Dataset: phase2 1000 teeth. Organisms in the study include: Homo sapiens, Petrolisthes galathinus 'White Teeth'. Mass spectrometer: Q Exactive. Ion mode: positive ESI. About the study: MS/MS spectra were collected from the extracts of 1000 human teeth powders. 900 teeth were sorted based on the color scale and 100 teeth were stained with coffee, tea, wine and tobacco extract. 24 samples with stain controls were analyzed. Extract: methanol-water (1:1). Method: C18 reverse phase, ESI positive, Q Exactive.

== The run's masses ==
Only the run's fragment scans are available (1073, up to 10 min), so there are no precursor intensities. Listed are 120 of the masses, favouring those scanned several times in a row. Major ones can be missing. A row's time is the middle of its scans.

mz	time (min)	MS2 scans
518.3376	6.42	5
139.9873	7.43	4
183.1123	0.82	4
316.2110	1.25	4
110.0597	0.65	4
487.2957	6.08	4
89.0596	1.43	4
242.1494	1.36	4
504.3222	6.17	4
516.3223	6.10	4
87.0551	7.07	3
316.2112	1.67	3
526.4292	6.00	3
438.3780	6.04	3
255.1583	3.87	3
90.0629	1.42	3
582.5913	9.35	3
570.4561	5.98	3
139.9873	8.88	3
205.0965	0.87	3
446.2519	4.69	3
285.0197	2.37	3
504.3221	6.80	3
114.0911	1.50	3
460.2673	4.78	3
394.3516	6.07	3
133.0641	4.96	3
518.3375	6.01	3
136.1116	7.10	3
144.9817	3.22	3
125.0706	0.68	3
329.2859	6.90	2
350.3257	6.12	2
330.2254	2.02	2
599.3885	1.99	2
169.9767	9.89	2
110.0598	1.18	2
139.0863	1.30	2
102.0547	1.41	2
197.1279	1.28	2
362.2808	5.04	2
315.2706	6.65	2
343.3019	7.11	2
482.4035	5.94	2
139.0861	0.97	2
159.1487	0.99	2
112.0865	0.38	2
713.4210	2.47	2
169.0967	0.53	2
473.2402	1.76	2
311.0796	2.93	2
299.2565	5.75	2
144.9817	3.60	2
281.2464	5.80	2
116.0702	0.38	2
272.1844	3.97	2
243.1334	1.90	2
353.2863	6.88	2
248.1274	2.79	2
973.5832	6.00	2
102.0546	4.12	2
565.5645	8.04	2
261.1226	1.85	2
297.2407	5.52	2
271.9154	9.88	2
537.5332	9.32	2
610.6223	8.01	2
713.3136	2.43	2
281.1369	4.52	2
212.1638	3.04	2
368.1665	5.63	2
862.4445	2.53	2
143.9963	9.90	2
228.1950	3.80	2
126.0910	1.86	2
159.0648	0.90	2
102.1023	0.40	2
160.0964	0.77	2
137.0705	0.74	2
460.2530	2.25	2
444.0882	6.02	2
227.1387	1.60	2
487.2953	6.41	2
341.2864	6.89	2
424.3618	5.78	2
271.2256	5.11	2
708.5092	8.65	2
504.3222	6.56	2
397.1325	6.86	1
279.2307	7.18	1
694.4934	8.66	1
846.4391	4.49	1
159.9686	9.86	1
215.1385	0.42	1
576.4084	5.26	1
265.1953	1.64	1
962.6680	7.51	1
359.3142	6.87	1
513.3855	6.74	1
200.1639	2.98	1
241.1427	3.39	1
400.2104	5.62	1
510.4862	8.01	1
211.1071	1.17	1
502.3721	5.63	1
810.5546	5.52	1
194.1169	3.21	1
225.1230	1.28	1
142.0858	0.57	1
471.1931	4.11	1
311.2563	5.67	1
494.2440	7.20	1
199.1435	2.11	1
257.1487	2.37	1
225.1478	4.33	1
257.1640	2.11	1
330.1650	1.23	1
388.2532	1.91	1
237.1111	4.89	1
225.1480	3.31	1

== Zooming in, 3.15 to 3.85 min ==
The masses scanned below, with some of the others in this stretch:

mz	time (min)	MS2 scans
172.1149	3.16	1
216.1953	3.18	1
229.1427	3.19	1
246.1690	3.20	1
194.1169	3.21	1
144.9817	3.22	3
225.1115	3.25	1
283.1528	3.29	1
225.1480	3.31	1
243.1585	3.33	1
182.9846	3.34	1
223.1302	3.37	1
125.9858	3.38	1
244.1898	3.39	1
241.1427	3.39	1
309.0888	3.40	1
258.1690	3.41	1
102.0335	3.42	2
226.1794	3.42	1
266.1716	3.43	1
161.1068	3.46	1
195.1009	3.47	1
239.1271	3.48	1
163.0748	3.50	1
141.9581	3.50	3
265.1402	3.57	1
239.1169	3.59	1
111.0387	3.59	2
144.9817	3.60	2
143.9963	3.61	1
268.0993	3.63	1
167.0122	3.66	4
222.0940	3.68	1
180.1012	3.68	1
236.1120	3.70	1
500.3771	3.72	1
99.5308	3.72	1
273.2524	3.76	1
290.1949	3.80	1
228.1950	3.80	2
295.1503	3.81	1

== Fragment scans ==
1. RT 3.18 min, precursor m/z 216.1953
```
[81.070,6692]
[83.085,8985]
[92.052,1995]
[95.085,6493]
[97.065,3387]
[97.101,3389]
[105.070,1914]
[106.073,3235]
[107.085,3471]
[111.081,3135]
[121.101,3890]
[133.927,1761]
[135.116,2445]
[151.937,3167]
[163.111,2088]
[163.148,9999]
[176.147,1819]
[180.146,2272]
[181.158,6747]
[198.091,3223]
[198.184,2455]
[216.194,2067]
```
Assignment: Likely formula C12H25NO2 ([M+H]+, ion C12H26NO2+).
Annotated peaks:
81.070 C6H9+
83.085 C6H11+
95.085 C7H11+
97.065 C6H9O+
97.101 C7H13+
105.070 C8H9+
107.085 C8H11+
111.081 C7H11O+
121.101 C9H13+
135.116 C10H15+
163.148 C12H19+ (2 H2O + NH3 lost)
181.158 C12H21O+ (H2O + NH3 lost)
198.184 C12H24NO+ (H2O lost)
216.194 precursor
Structure candidates for C12H25NO2 [M+H]+, most likely first:
12-hydroxydodecanamide, NC(=O)CCCCCCCCCCCO, p=0.16
12-Aminododecanoic acid, NCCCCCCCCCCCC(=O)O, p=0.04
not listed, p=0.80

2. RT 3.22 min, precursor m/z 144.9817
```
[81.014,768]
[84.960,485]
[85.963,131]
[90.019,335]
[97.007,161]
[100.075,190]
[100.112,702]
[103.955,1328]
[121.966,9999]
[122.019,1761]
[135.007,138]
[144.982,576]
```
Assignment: Reads as inorganic or metal-containing ion.

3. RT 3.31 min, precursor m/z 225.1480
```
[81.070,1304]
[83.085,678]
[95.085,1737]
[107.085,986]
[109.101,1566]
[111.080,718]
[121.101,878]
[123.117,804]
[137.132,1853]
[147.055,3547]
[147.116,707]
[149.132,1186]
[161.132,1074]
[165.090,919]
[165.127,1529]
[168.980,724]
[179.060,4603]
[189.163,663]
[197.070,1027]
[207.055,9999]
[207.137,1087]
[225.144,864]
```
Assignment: Likely formula C13H20O3 ([M+H]+, ion C13H21O3+).

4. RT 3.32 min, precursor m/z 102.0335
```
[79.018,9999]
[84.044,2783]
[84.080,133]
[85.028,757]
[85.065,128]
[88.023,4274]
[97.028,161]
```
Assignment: No confident formula. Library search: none.

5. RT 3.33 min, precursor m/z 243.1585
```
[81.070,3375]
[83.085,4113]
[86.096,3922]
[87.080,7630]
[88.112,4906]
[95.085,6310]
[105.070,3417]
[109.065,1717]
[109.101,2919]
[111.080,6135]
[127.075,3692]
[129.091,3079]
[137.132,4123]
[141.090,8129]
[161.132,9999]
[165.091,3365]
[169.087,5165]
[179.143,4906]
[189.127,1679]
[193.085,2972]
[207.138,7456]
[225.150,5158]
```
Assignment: Mass differences fit 2 H2O to 207.138, 3 H2O to 189.127, CH2O2 + H2O to 179.143. Fragments with one fitting formula: 141.090 C8H13O2+, 137.132 C10H17+, 129.091 C7H13O2+, 127.075 C7H11O2+, 111.080 C7H11O+, 109.101 C8H13+, 109.065 C7H9O+, 95.085 C7H11+, 88.112 C5H14N+, 87.080 C5H11O+, 86.096 C5H12N+, 83.085 C6H11+, 81.070 C6H9+. No confident formula. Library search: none.

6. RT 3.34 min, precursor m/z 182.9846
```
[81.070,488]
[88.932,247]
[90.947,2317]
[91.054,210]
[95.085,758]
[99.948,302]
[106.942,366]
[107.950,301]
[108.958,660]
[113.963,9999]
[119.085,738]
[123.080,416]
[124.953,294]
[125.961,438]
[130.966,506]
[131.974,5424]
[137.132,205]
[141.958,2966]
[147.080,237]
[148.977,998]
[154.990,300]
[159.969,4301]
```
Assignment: Reads as inorganic or metal-containing ion.

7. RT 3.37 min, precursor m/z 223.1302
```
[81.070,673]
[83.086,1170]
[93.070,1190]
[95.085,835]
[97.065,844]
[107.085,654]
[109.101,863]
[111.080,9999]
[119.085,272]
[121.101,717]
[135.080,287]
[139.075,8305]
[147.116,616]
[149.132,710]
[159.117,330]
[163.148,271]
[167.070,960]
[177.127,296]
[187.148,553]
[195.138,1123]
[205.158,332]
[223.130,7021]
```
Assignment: Fragments with one fitting formula: 111.080 C7H11O+, 109.101 C8H13+, 97.065 C6H9O+, 95.085 C7H11+, 83.086 C6H11+, 81.070 C6H9+. No confident formula. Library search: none.

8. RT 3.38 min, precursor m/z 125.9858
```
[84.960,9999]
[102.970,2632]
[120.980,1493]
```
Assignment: Likely calcium adduct ion: CaC3H4NO2+.

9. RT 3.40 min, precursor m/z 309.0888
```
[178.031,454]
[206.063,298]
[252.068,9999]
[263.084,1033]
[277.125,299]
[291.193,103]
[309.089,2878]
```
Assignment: Tentative composition C14H17N2O4S+.
Annotated peaks:
178.031 C9H8NOS+
252.068 C12H14NO3S+ (C2H3NO lost)
263.084 C13H15N2O2S+ (CH2O2 lost)
309.089 precursor

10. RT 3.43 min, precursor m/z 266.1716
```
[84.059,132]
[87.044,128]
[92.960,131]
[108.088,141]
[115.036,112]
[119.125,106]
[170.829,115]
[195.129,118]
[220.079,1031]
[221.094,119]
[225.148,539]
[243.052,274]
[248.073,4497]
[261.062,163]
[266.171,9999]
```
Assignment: The ion is C13H25NNaO3+. This ion alone may not settle the call.

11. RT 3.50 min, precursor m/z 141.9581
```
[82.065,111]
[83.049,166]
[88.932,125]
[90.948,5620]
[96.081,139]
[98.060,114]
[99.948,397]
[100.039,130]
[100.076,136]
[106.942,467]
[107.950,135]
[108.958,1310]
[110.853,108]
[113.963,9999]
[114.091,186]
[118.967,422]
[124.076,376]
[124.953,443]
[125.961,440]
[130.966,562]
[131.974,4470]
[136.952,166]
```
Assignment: Likely iron adduct ion: FeC3H4NO2+.

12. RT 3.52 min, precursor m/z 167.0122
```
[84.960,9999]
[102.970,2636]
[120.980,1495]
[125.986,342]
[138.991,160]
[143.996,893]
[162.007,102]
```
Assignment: Reads as inorganic or metal-containing ion.

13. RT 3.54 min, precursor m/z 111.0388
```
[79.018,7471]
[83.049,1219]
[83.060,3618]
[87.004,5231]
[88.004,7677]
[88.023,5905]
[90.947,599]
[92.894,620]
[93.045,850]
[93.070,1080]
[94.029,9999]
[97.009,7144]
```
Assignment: No confident formula. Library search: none.

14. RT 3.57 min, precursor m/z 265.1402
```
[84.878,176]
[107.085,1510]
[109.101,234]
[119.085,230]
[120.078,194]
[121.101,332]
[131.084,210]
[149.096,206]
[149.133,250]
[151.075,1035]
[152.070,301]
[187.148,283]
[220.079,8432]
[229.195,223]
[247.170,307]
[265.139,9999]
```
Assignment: Tentative composition C13H22NaO4+. This ion alone may not settle the call.

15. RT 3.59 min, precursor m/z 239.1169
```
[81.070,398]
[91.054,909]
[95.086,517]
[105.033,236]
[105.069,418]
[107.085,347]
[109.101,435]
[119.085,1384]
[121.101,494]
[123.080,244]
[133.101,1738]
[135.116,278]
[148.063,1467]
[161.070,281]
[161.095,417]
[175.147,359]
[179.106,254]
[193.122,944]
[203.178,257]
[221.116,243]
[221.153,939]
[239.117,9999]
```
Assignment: Likely formula C15H14N2O ([M+H]+, ion C15H15N2O+).
Annotated peaks:
81.070 C6H9+
91.054 C7H7+
95.086 C7H11+
105.033 C7H5O+
105.069 C8H9+
107.085 C8H11+
119.085 C9H11+
123.080 C8H11O+
148.063 C8H8N2O+•
161.070 C9H9N2O+ (C6H6 lost)
161.095 C11H13O+ (C4H2N2 lost)
239.117 precursor

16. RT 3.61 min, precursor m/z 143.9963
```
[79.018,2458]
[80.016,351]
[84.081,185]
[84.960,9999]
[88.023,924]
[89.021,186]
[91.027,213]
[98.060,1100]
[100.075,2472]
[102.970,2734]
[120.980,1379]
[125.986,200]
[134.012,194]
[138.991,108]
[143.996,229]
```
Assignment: Likely calcium adduct ion: CaC3H6NO3+.

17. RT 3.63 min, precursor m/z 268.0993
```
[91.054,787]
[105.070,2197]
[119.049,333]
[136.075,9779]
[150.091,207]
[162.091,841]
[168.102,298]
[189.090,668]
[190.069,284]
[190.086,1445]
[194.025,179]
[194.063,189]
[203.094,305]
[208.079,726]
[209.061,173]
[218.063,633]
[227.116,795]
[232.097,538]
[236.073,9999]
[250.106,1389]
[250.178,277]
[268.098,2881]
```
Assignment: Tentative composition C13H18NO3S+.
Annotated peaks:
91.054 C7H7+
105.070 C8H9+
136.075 C8H10NO+
162.091 C10H12NO+
189.090 C12H13O2+ (CH5NOS lost)
190.086 C11H12NO2+ (C2H6OS lost)
208.079 C11H14NOS+ (C2H4O2 lost)
218.063 C12H12NOS+
232.097 C13H14NO3+
236.073 C12H14NO2S+ (CH4O lost)
268.098 precursor

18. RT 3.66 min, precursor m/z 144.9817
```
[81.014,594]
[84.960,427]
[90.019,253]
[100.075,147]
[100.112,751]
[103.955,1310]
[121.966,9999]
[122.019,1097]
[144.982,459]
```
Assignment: Reads as inorganic or metal-containing ion.

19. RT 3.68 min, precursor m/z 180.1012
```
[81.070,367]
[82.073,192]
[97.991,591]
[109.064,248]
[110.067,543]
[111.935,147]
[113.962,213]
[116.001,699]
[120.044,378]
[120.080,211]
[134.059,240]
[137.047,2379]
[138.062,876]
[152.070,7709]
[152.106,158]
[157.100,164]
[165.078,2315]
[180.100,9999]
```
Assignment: Likely formula C10H13NO2 ([M+H]+, ion C10H14NO2+).
Annotated peaks:
81.070 C6H9+ (C4H5NO2 lost)
120.044 C7H6NO+ (C3H8O lost)
137.047 C7H7NO2+•
152.070 C8H10NO2+ (C2H4 lost)
165.078 C9H11NO2+•
180.100 precursor
Structure candidates for C10H13NO2 [M+H]+, most likely first:
ethyl 4-(methylamino)benzoate, CCOC(=O)c1ccc(NC)cc1, p=0.13
not listed, p=0.87

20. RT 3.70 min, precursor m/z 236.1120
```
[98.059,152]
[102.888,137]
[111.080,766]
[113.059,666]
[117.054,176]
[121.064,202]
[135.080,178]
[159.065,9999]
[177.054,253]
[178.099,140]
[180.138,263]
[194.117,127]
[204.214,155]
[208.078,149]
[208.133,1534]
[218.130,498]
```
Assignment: [M+NH4]+ of C9H14O6, probably triacetin, CC(=O)OCC(COC(C)=O)OC(C)=O.
Annotated peaks:
111.080 C7H11O+
113.059 C6H9O2+
159.065 C7H11O4+ (C2H7NO2 lost)
Structure candidates for C9H14O6 [M+NH4]+, most likely first:
triacetin, CC(=O)OCC(COC(C)=O)OC(C)=O, p=0.88
not listed, p=0.12

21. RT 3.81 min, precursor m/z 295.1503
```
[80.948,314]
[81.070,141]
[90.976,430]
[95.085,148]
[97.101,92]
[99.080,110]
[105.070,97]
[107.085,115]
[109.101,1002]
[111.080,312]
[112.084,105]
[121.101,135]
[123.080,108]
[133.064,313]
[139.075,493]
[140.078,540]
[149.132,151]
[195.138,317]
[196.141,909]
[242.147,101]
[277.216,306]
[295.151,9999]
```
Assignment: The ion is C14H24NaO5+. This ion alone may not settle the call.
Annotated peaks:
81.070 C6H9+
95.085 C7H11+
97.101 C7H13+
99.080 C6H11O+
105.070 C8H9+
107.085 C8H11+
109.101 C8H13+
111.080 C7H11O+
121.101 C9H13+
123.080 C8H11O+
133.064 C9H9O+
139.075 C8H11O2+
149.132 C11H17+
195.138 C12H19O2+
295.151 precursor

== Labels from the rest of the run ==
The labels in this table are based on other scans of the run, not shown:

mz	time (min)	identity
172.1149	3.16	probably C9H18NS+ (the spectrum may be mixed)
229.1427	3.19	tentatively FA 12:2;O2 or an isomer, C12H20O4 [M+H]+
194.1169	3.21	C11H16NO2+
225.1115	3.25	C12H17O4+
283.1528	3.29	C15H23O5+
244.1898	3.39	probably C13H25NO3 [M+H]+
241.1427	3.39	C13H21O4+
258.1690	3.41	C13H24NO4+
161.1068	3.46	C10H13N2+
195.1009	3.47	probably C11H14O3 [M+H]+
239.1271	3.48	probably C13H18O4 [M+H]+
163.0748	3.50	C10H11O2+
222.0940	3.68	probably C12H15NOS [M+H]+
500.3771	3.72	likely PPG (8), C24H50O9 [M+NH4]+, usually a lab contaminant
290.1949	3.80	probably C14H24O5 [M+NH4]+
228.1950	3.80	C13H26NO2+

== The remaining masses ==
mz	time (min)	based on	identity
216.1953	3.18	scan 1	probably C12H25NO2 [M+H]+
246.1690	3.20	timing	probably [M+NH4]+ of the molecule that gives 229.1427 (tentatively FA 12:2;O2 or an isomer)
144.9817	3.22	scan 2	probably an inorganic or metal-containing ion
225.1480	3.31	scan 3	probably C13H20O3 [M+H]+
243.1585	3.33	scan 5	unlabelled
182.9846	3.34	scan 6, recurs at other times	probably an inorganic or metal-containing ion (perhaps background, or a peak's tail)
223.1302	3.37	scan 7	unlabelled
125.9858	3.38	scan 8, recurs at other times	probably a calcium adduct ion (perhaps background, or a peak's tail)
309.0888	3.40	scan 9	tentatively C14H17N2O4S+
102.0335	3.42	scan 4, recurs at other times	unlabelled (perhaps background, or a peak's tail)
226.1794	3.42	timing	probably [M+H-H2O]+ of the molecule that gives 244.1898 (C13H25NO3)
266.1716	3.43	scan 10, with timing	probably [M+Na]+ of the molecule that gives 244.1898 (C13H25NO3)
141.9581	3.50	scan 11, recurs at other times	probably an iron adduct ion (perhaps background, or a peak's tail)
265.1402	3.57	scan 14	tentatively C13H22NaO4+
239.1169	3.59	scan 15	probably C15H14N2O [M+H]+
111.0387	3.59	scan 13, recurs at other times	unlabelled (perhaps background, or a peak's tail)
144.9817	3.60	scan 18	probably an inorganic or metal-containing ion
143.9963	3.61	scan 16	probably a calcium adduct ion
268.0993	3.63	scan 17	tentatively C13H18NO3S+
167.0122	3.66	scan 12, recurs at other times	probably an inorganic or metal-containing ion (perhaps background, or a peak's tail)
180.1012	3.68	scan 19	probably C10H13NO2 [M+H]+
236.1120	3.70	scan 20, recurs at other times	likely triacetin, C9H14O6 [M+NH4]+ (perhaps background, or a peak's tail)
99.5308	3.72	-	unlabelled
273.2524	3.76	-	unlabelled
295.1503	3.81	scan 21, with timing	probably [M+Na]+ of the molecule that gives 290.1949 (C14H24O5)

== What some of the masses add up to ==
- At 3.19 min, 2 masses probably come from one molecule, tentatively FA 12:2;O2 or an isomer (C12H20O4): 229.1427 [M+H]+ and 246.1690 [M+NH4]+.
- At 3.39 min, 3 masses probably come from one molecule, C13H25NO3: 244.1898 [M+H]+, 266.1716 [M+Na]+ and 226.1794 [M+H-H2O]+.
- At 3.80 min, 2 masses probably come from one molecule, C14H24O5: 290.1949 [M+NH4]+ and 295.1503 [M+Na]+.